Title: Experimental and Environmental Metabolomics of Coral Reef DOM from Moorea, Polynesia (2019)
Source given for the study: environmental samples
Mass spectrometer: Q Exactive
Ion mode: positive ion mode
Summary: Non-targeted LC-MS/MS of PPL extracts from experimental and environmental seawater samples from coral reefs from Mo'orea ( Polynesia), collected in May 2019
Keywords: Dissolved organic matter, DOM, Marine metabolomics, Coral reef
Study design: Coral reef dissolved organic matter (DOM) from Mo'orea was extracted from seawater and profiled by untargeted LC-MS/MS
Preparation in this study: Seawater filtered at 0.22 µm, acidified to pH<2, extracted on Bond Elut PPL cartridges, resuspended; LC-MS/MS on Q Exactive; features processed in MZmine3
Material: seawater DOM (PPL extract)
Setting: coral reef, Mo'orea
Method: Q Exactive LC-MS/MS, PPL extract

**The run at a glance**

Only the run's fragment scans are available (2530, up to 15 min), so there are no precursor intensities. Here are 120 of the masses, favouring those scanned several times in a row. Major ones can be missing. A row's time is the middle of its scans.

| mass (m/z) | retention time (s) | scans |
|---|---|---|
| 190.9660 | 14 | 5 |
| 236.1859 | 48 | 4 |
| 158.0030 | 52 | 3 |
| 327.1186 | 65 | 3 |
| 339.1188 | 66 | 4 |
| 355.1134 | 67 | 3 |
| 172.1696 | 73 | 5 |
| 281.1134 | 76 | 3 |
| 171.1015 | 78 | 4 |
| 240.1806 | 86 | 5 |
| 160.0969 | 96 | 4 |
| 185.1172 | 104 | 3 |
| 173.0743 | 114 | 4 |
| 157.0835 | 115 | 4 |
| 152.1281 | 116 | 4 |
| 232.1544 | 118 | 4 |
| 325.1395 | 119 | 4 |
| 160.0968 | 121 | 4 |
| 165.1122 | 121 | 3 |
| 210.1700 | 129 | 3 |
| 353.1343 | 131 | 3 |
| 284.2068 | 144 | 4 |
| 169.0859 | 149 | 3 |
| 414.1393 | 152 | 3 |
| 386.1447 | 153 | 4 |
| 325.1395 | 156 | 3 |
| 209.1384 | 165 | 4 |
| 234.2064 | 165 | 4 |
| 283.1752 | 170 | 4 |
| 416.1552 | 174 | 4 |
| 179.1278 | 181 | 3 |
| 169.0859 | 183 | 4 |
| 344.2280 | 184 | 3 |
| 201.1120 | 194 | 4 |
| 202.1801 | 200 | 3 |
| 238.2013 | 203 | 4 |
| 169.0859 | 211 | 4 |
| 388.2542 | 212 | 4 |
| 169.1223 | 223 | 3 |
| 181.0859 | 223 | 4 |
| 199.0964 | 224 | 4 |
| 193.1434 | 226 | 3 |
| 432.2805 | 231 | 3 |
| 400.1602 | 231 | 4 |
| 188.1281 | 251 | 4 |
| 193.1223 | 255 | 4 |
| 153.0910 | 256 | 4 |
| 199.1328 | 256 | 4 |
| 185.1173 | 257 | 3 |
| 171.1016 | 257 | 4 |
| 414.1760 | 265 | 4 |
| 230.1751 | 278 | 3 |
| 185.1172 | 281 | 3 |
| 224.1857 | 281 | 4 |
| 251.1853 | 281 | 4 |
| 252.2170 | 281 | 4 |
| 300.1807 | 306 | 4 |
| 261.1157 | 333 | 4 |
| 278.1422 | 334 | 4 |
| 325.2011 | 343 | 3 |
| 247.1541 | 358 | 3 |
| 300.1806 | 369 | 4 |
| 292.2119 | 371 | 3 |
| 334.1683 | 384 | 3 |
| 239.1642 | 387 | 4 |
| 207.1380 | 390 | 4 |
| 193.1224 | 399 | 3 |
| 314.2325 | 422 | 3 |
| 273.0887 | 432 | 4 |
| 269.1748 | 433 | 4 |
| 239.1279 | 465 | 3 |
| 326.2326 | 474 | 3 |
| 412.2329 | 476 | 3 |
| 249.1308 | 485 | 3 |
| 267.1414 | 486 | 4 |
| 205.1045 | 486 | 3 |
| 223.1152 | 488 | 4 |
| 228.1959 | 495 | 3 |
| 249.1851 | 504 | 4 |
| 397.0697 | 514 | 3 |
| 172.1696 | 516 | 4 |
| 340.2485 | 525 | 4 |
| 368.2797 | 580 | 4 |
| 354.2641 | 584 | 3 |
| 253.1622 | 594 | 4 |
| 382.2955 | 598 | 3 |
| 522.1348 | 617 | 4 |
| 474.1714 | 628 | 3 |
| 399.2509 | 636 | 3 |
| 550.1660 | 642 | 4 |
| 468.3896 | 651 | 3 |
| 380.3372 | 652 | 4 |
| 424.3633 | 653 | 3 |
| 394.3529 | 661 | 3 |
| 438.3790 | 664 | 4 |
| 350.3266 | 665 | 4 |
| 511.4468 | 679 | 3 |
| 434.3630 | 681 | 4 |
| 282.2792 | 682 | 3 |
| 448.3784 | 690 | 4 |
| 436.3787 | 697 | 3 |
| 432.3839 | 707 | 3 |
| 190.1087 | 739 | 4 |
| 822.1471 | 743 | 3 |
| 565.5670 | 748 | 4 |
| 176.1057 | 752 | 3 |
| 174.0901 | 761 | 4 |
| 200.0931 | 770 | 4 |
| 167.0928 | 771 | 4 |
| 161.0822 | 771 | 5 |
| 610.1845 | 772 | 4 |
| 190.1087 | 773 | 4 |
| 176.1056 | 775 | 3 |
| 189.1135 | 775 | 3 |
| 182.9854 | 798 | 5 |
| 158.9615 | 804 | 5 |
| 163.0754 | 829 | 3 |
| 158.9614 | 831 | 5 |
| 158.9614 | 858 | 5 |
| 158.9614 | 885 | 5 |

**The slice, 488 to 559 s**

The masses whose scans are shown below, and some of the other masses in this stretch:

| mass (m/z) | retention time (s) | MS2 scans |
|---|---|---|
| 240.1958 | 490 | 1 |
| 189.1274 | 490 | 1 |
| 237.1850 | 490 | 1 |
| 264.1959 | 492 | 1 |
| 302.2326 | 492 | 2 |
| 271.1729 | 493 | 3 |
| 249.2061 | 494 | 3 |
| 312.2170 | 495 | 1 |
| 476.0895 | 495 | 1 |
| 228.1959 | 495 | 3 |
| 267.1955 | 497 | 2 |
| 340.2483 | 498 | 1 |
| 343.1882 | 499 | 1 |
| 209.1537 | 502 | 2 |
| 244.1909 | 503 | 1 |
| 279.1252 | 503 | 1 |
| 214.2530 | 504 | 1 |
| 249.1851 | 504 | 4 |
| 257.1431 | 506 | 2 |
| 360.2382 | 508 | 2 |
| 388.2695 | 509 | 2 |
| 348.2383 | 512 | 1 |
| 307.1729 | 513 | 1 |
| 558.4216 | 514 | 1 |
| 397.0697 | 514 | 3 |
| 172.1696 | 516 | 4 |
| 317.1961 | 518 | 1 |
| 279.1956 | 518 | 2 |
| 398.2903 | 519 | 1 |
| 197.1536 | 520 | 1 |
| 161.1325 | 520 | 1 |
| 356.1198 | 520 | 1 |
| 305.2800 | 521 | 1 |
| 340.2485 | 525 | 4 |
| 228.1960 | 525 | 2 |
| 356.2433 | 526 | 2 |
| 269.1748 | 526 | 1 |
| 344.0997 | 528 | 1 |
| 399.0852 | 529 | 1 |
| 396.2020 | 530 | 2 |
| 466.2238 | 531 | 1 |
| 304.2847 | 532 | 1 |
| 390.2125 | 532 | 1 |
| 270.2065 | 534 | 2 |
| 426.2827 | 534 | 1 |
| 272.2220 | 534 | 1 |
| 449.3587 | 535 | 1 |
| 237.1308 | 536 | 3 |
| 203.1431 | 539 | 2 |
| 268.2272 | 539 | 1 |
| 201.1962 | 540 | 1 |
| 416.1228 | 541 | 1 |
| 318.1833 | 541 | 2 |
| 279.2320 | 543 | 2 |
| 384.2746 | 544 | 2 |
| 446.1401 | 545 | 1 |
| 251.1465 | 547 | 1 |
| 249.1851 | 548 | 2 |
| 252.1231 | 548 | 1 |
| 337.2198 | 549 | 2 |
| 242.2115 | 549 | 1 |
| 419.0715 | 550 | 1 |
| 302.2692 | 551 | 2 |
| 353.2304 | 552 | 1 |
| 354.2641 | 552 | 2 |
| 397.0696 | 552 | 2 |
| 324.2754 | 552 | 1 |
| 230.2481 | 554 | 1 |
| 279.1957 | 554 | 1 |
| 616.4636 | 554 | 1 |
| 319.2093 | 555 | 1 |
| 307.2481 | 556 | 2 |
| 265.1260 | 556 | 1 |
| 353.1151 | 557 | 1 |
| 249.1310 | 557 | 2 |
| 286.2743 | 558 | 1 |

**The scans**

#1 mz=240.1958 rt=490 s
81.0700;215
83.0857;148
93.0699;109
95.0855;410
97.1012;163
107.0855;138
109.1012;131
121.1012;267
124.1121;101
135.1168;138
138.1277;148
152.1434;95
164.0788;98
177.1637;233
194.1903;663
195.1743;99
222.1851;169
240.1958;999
The ion is C14H26NO2+.
Peak formulas, by exact mass:
  m/z 240.1958 C14H26NO2+ precursor
  m/z 222.1851 C14H24NO+
  m/z 195.1743 C13H23O+
  m/z 194.1903 C13H24N+
  m/z 177.1637 C13H21+
  m/z 152.1434 C10H18N+
  m/z 138.1277 C9H16N+
  m/z 135.1168 C10H15+
  m/z 124.1121 C8H14N+
  m/z 109.1012 C8H13+
  m/z 107.0855 C8H11+
  m/z 97.1012 C7H13+
  m/z 95.0855 C7H11+
  m/z 93.0699 C7H9+
  m/z 83.0857 C6H11+
  m/z 81.0700 C6H9+

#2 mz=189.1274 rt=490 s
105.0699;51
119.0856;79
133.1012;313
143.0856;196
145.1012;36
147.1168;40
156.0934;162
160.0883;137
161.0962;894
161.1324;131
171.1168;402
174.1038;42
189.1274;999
The ion is C13H17O+.
Peak formulas, by exact mass:
  m/z 189.1274 C13H17O+ precursor
  m/z 171.1168 C13H15+
  m/z 161.1324 C12H17+
  m/z 161.0962 C11H13O+
  m/z 160.0883 C11H12O+•
  m/z 156.0934 C12H12+•
  m/z 147.1168 C11H15+
  m/z 145.1012 C11H13+
  m/z 143.0856 C11H11+
  m/z 133.1012 C10H13+
  m/z 119.0856 C9H11+
  m/z 105.0699 C8H9+

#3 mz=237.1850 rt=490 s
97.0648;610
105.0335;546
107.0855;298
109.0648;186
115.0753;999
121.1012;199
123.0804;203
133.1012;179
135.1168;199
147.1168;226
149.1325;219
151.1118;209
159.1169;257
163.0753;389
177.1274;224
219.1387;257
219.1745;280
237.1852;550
The ion is C15H25O2+.
Peak formulas, by exact mass:
  m/z 237.1852 C15H25O2+ precursor
  m/z 219.1745 C15H23O+
  m/z 177.1274 C12H17O+
  m/z 159.1169 C12H15+
  m/z 151.1118 C10H15O+
  m/z 149.1325 C11H17+
  m/z 147.1168 C11H15+
  m/z 135.1168 C10H15+
  m/z 133.1012 C10H13+
  m/z 123.0804 C8H11O+
  m/z 115.0753 C6H11O2+
  m/z 109.0648 C7H9O+
  m/z 107.0855 C8H11+
  m/z 105.0335 C7H5O+
  m/z 97.0648 C6H9O+

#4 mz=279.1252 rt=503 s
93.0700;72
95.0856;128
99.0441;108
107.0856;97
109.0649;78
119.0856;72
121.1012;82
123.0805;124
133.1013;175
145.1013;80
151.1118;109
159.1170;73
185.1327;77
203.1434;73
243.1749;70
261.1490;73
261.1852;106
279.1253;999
Likely formula C11H20N4OS ([M+Na]+, ion C11H20N4NaOS+). Another ion of the same compound would help confirm this.
Peak formulas, by exact mass:
  m/z 279.1253 C11H20N4NaOS+ precursor
  m/z 123.0805 C8H11O+
  m/z 119.0856 C9H11+
  m/z 109.0649 C7H9O+
  m/z 107.0856 C8H11+
  m/z 95.0856 C7H11+
  m/z 93.0700 C7H9+

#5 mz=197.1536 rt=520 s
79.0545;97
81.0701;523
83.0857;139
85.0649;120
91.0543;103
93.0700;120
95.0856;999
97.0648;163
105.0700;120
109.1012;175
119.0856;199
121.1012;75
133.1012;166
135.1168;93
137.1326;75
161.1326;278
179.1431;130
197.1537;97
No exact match. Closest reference: 10-Hydroxydecanoic acid, O=C(O)CCCCCCCCCO ([M+H-H2O]+ 171.1380), shifted by +26.0157 (+C2H2). 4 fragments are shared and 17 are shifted. That gives C12H21O2+. Suggests C2H2 more (two carbons and a double bond). The scaffold is a hypothesis.
Peak formulas, by exact mass:
  m/z 197.1537 C12H21O2+ precursor
  m/z 179.1431 C12H19O+
  m/z 161.1326 C12H17+
  m/z 137.1326 C10H17+
  m/z 135.1168 C10H15+
  m/z 133.1012 C10H13+
  m/z 119.0856 C9H11+
  m/z 109.1012 C8H13+
  m/z 105.0700 C8H9+
  m/z 97.0648 C6H9O+
  m/z 95.0856 C7H11+
  m/z 93.0700 C7H9+
  m/z 91.0543 C7H7+
  m/z 85.0649 C5H9O+
  m/z 83.0857 C6H11+
  m/z 81.0701 C6H9+
  m/z 79.0545 C6H7+

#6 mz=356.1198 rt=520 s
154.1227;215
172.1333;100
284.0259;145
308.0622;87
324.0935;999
Precursor loses CH4O to 324.0935. By mass alone: 154.1227 C9H16NO+. Ranked ion formulas (unconfirmed): C13H26NO6S2+ 0.12. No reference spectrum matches.

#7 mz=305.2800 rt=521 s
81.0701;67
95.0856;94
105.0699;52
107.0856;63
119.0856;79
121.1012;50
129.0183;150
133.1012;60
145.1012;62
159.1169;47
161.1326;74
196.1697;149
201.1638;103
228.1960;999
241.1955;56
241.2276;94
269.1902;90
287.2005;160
By mass alone: 105.0699 C8H9+, 95.0856 C7H11+, 81.0701 C6H9+. Ranked ion formulas (unconfirmed): C16H37N2O3+ 0.12. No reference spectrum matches.

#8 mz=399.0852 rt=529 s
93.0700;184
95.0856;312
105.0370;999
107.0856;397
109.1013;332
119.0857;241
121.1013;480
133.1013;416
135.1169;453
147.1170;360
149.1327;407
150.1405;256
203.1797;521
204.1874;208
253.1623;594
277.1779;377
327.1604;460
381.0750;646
Precursor loses H2O to 381.0750. By mass alone: 149.1327 C11H17+, 147.1170 C11H15+, 135.1169 C10H15+, 133.1013 C10H13+, 119.0857 C9H11+, 109.1013 C8H13+, 107.0856 C8H11+, 95.0856 C7H11+, 93.0700 C7H9+. Formula: undetermined. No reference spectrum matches.

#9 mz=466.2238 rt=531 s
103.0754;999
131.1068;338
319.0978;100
By mass alone: 131.1068 C7H15O2+, 103.0754 C5H11O2+. Formula: undetermined. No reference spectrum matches.

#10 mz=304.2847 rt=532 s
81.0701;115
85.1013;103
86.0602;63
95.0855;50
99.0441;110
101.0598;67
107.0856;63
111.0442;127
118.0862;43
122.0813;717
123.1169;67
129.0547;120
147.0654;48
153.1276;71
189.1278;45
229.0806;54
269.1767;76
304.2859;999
The ion is C17H38NO3+. A better scan would help confirm this.
Candidates for C17H37NO3 [M+H]+, with the chance of each:
  N,N-bis(2-hydroxyethyl)tridecan-1-amine oxide, CCCCCCCCCCCCC[N+]([O-])(CCO)CCO (20%)
  other (80%)
Peak formulas, by exact mass:
  m/z 304.2859 C17H38NO3+ precursor
  m/z 153.1276 C10H17O+
  m/z 123.1169 C9H15+
  m/z 122.0813 C4H12NO3+
  m/z 118.0862 C5H12NO2+
  m/z 107.0856 C8H11+
  m/z 101.0598 C5H9O2+
  m/z 99.0441 C5H7O2+
  m/z 95.0855 C7H11+
  m/z 86.0602 C4H8NO+
  m/z 85.1013 C6H13+
  m/z 81.0701 C6H9+

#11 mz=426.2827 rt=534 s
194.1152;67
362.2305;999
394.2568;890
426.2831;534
Ion formula probably C21H41NNaO6+.
Peak formulas, by exact mass:
  m/z 426.2831 C21H41NNaO6+ precursor
  m/z 394.2568 C20H37NNaO5+
  m/z 194.1152 C9H17NNaO2+

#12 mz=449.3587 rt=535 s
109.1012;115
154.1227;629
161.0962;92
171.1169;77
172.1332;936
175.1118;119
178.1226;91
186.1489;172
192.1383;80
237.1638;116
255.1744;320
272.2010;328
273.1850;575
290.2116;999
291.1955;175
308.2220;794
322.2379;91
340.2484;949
By mass alone: 172.1332 C9H18NO2+, 171.1169 C13H15+, 154.1227 C9H16NO+, 109.1012 C8H13+. Formula: undetermined. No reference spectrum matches.

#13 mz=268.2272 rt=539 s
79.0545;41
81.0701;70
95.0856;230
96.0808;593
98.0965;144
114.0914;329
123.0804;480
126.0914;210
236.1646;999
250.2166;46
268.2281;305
The ion is C16H30NO2+.
Peak formulas, by exact mass:
  m/z 268.2281 C16H30NO2+ precursor
  m/z 250.2166 C16H28NO+
  m/z 126.0914 C7H12NO+
  m/z 123.0804 C8H11O+
  m/z 114.0914 C6H12NO+
  m/z 98.0965 C6H12N+
  m/z 96.0808 C6H10N+
  m/z 95.0856 C7H11+
  m/z 81.0701 C6H9+
  m/z 79.0545 C6H7+

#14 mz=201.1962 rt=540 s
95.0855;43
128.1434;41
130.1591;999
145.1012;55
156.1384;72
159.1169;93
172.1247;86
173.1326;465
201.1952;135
Likely formula C11H24N2O ([M+H]+, ion C11H25N2O+).
Peak formulas, by exact mass:
  m/z 201.1952 C11H25N2O+ precursor
  m/z 156.1384 C9H18NO+
  m/z 130.1591 C8H20N+
  m/z 128.1434 C8H18N+
  m/z 95.0855 C7H11+

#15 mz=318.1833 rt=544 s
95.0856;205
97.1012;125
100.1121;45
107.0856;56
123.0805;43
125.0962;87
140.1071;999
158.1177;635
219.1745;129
By mass alone: 158.1177 C8H16NO2+, 140.1071 C8H14NO+, 125.0962 C8H13O+, 107.0856 C8H11+, 97.1012 C7H13+, 95.0856 C7H11+. Formula: undetermined. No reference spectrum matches.

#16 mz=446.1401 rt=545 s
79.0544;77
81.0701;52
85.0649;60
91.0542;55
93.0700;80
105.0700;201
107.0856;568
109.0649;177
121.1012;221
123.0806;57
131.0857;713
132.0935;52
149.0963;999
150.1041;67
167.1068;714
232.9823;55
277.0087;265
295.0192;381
By mass alone: 167.1068 C10H15O2+, 149.0963 C10H13O+, 131.0857 C10H11+, 123.0806 C8H11O+, 109.0649 C7H9O+, 107.0856 C8H11+, 105.0700 C8H9+, 93.0700 C7H9+, 91.0542 C7H7+, 85.0649 C5H9O+, 81.0701 C6H9+, 79.0544 C6H7+. Formula: undetermined. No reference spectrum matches.

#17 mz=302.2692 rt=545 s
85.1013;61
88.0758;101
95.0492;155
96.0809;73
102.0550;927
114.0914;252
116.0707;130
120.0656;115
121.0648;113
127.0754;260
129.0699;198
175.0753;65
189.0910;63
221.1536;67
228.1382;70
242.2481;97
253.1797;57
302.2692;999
[M+H]+ of C17H35NO3; probably CCCCCCCCCCCCCNC(C(=O)O)C(C)O or a near isomer.
Candidates for C17H35NO3 [M+H]+, with the chance of each:
  CCCCCCCCCCCCCNC(C(=O)O)C(C)O (21%)
  other (79%)
Peak formulas, by exact mass:
  m/z 302.2692 C17H36NO3+ precursor
  m/z 242.2481 C15H32NO+
  m/z 127.0754 C7H11O2+
  m/z 121.0648 C8H9O+
  m/z 120.0656 C4H10NO3+
  m/z 116.0707 C5H10NO2+
  m/z 114.0914 C6H12NO+
  m/z 102.0550 C4H8NO2+
  m/z 96.0809 C6H10N+
  m/z 95.0492 C6H7O+
  m/z 88.0758 C4H10NO+
  m/z 85.1013 C6H13+

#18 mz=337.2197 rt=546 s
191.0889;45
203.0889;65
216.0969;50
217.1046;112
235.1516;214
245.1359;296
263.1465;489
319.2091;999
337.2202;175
Precursor loses H2O to 319.2091. Ranked ion formulas (unconfirmed): C20H33O2S+ 0.88. Assuming C20H33O2S+: fragments: 319.2091 C20H31OS+, 263.1465 C16H23OS+, 235.1516 C15H23S+, 191.0889 C12H15S+. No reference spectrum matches.

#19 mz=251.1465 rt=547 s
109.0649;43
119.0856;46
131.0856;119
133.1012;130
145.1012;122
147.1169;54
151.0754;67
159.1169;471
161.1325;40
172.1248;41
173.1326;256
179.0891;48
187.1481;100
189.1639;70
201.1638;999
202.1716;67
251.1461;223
Ion formula probably C15H23OS+.
Peak formulas, by exact mass:
  m/z 251.1461 C15H23OS+ precursor
  m/z 201.1638 C15H21+
  m/z 189.1639 C14H21+
  m/z 187.1481 C14H19+
  m/z 179.0891 C11H15S+
  m/z 173.1326 C13H17+
  m/z 161.1325 C12H17+
  m/z 159.1169 C12H15+
  m/z 147.1169 C11H15+
  m/z 145.1012 C11H13+
  m/z 133.1012 C10H13+
  m/z 131.0856 C10H11+
  m/z 119.0856 C9H11+
  m/z 109.0649 C7H9O+

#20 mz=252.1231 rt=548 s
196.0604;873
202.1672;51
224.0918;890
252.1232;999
Likely CCOC(=O)c1cc(C(=O)OCC)c(C)nc1C (C13H17NO4, [M+H]+). Likely class: Pyridines and derivatives.
Candidates for C13H17NO4 [M+H]+, with the chance of each:
  CCOC(=O)c1cc(C(=O)OCC)c(C)nc1C (73%)
  diethyl 2-ethylpyridine-3,5-dicarboxylate, CCOC(=O)c1cnc(CC)c(C(=O)OCC)c1 (8%)
  other (19%)
Peak formulas, by exact mass:
  m/z 252.1232 C13H18NO4+ precursor
  m/z 224.0918 C11H14NO4+
  m/z 196.0604 C9H10NO4+

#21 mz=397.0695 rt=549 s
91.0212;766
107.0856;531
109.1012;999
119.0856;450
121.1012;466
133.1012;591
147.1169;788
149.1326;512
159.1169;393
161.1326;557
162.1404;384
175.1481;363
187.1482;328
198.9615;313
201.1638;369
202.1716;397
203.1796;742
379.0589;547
Precursor loses H2O to 379.0589. By mass alone: 161.1326 C12H17+, 159.1169 C12H15+, 149.1326 C11H17+, 147.1169 C11H15+, 133.1012 C10H13+, 119.0856 C9H11+, 109.1012 C8H13+, 107.0856 C8H11+. Ranked ion formulas (unconfirmed): C16H22BrN4OS+ 0.28. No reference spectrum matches.

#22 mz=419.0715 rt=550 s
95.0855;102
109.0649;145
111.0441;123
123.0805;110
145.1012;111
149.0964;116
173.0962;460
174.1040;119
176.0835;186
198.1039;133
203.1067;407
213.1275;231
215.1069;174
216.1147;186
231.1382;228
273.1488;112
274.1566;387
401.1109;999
By mass alone: 149.0964 C10H13O+, 145.1012 C11H13+, 123.0805 C8H11O+, 111.0441 C6H7O2+, 109.0649 C7H9O+, 95.0855 C7H11+. Formula: undetermined. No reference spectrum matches.

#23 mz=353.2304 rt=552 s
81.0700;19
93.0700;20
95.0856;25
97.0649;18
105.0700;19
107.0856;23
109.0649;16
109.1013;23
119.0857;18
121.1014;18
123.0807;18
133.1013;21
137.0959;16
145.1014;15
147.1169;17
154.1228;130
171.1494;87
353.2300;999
Likely formula C18H34O5 ([M+Na]+, ion C18H34NaO5+). A better scan would help confirm this.
Peak formulas, by exact mass:
  m/z 353.2300 C18H34NaO5+ precursor
  m/z 147.1169 C11H15+
  m/z 145.1014 C11H13+
  m/z 137.0959 C9H13O+
  m/z 133.1013 C10H13+
  m/z 123.0807 C8H11O+
  m/z 119.0857 C9H11+
  m/z 109.1013 C8H13+
  m/z 109.0649 C7H9O+
  m/z 107.0856 C8H11+
  m/z 105.0700 C8H9+
  m/z 97.0649 C6H9O+
  m/z 95.0856 C7H11+
  m/z 93.0700 C7H9+
  m/z 81.0700 C6H9+

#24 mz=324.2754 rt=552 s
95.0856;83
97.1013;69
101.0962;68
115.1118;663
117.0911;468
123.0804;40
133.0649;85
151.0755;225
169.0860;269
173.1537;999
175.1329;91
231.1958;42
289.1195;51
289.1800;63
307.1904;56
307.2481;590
Precursor loses NH3 to 307.2481. By mass alone: 117.0911 C6H13O2+, 115.1118 C7H15O+, 101.0962 C6H13O+, 97.1013 C7H13+, 95.0856 C7H11+. Formula: undetermined. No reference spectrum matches.

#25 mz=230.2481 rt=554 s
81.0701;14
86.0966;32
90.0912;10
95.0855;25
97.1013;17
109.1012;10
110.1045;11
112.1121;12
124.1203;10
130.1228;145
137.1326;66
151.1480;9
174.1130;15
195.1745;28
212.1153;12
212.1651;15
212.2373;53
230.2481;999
Likely formula C14H31NO ([M+H]+, ion C14H32NO+).
Peak formulas, by exact mass:
  m/z 230.2481 C14H32NO+ precursor
  m/z 212.2373 C14H30N+
  m/z 130.1228 C7H16NO+
  m/z 112.1121 C7H14N+
  m/z 109.1012 C8H13+
  m/z 97.1013 C7H13+
  m/z 95.0855 C7H11+
  m/z 90.0912 C4H12NO+
  m/z 86.0966 C5H12N+
  m/z 81.0701 C6H9+

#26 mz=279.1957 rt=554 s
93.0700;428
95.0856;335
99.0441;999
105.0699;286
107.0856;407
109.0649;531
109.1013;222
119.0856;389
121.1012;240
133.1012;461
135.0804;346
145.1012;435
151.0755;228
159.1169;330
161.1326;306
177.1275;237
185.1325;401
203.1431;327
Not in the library, but it fragments like Rupestonic acid (C=C(C(=O)O)C1CCC(C)C2CC(=O)C(C)=C2C1) offset by +30.0470 = +C2H6. (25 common, 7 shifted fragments) Ion C17H27O3+, neutral C17H26O3. The link is tentative.
Peak formulas, by exact mass:
  m/z 203.1431 C14H19O+
  m/z 185.1325 C14H17+
  m/z 177.1275 C12H17O+
  m/z 161.1326 C12H17+
  m/z 159.1169 C12H15+
  m/z 145.1012 C11H13+
  m/z 135.0804 C9H11O+
  m/z 133.1012 C10H13+
  m/z 119.0856 C9H11+
  m/z 109.1013 C8H13+
  m/z 109.0649 C7H9O+
  m/z 107.0856 C8H11+
  m/z 105.0699 C8H9+
  m/z 95.0856 C7H11+
  m/z 93.0700 C7H9+

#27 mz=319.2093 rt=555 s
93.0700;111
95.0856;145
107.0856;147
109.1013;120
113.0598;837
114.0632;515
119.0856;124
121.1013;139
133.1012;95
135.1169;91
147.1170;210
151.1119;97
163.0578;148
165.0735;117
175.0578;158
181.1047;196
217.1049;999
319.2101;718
By mass alone: 151.1119 C10H15O+, 147.1170 C11H15+, 135.1169 C10H15+, 133.1012 C10H13+, 119.0856 C9H11+, 113.0598 C6H9O2+, 109.1013 C8H13+, 107.0856 C8H11+, 95.0856 C7H11+, 93.0700 C7H9+. Formula: undetermined. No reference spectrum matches.

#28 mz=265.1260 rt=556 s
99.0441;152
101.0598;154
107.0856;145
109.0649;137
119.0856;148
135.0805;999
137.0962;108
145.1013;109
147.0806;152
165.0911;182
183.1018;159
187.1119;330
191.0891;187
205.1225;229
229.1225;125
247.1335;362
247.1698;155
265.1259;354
Ion formula probably C15H21O2S+.
Peak formulas, by exact mass:
  m/z 265.1259 C15H21O2S+ precursor
  m/z 229.1225 C15H17O2+
  m/z 205.1225 C13H17O2+
  m/z 191.0891 C12H15S+
  m/z 187.1119 C13H15O+
  m/z 165.0911 C10H13O2+
  m/z 147.0806 C10H11O+
  m/z 145.1013 C11H13+
  m/z 137.0962 C9H13O+
  m/z 135.0805 C9H11O+
  m/z 119.0856 C9H11+
  m/z 109.0649 C7H9O+
  m/z 107.0856 C8H11+
  m/z 101.0598 C5H9O2+
  m/z 99.0441 C5H7O2+

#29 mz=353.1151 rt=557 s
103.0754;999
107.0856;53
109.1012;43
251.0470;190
Ion formula probably C17H22O6P+. Likely class: Organic phosphoric acids and derivatives. A better scan would help confirm this.
Candidates for C17H21O6P [M+H]+, with the chance of each:
  COCCOCCOP(=O)(Oc1ccccc1)Oc1ccccc1 (in silico) (12%)
  other (88%)
Peak formulas, by exact mass:
  m/z 251.0470 C12H12O4P+
  m/z 109.1012 C8H13+
  m/z 107.0856 C8H11+
  m/z 103.0754 C5H11O2+

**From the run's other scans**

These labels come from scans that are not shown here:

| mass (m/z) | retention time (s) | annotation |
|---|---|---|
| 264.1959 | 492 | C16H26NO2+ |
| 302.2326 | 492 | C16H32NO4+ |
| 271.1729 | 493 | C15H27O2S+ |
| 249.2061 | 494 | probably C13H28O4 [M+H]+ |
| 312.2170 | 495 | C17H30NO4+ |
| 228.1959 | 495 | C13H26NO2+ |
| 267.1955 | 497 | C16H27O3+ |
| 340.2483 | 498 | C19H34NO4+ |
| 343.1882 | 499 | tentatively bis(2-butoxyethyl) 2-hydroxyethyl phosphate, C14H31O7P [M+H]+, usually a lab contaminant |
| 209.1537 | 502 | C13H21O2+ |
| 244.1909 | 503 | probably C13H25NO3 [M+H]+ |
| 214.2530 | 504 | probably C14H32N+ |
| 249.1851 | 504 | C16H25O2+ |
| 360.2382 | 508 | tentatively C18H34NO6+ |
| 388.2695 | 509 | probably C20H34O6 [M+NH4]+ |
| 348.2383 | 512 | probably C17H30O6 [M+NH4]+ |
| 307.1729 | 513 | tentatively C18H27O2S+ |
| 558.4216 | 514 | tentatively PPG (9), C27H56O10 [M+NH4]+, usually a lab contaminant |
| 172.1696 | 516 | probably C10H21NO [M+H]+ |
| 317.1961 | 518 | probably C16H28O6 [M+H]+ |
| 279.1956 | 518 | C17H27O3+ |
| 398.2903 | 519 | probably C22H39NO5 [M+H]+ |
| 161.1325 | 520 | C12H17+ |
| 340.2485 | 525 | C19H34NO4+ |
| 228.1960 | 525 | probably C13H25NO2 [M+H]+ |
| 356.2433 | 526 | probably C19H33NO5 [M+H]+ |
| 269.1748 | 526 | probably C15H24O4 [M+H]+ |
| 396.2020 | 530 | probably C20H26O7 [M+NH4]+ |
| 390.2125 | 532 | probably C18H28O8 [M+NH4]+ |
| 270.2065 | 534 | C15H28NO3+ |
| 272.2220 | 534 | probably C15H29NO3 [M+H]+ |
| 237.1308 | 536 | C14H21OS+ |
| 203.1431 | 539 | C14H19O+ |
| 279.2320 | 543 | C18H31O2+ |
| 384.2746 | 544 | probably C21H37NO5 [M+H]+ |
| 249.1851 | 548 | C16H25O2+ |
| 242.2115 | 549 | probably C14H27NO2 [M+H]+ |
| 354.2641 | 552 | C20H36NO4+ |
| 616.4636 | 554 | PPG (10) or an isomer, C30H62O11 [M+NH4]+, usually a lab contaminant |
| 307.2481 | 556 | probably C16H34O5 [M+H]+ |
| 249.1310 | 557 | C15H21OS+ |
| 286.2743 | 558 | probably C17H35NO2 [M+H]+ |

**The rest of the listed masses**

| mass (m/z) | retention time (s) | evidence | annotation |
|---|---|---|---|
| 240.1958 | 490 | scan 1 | C14H26NO2+ |
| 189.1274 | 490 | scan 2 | C13H17O+ |
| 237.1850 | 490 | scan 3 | C15H25O2+ |
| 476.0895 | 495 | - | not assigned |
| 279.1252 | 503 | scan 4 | probably C11H20N4OS [M+Na]+ |
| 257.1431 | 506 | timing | probably [M+H]+ of the molecule that gives 279.1252 (C11H20N4OS) |
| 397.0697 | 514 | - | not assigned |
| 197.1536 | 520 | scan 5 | C12H21O2+ |
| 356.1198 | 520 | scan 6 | not assigned |
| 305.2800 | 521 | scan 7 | not assigned |
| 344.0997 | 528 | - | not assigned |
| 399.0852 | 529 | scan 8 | not assigned |
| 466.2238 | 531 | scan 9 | not assigned |
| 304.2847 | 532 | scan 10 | probably C17H38NO3+ |
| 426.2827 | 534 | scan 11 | tentatively C21H41NNaO6+ |
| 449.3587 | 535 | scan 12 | not assigned |
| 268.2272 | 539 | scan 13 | C16H30NO2+ |
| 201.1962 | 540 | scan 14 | probably C11H24N2O [M+H]+ |
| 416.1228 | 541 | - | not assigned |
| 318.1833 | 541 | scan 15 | not assigned |
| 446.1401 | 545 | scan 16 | not assigned |
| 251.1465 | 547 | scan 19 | tentatively C15H23OS+ |
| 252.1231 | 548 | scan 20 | likely CCOC(=O)c1cc(C(=O)OCC)c(C)nc1C, C13H17NO4 [M+H]+ |
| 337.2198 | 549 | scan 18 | not assigned |
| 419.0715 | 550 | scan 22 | not assigned |
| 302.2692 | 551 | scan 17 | likely CCCCCCCCCCCCCNC(C(=O)O)C(C)O or an isomer, C17H35NO3 [M+H]+ |
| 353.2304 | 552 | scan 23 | probably C18H34O5 [M+Na]+ |
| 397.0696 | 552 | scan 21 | not assigned |
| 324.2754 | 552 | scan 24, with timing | probably [M+NH4]+ of the molecule that gives 307.2481 (C16H34O5) |
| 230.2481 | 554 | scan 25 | probably C14H31NO [M+H]+ |
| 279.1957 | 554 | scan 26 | C17H27O3+ |
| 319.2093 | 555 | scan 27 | not assigned |
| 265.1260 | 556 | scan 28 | tentatively C15H21O2S+ |
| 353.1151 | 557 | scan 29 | tentatively C17H22O6P+ |

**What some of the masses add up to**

- At 503 s, 2 masses probably come from one molecule, C11H20N4OS: 279.1252 [M+Na]+ and 257.1431 [M+H]+.
- At 556 s, 2 masses probably come from one molecule, C16H34O5: 307.2481 [M+H]+ and 324.2754 [M+NH4]+.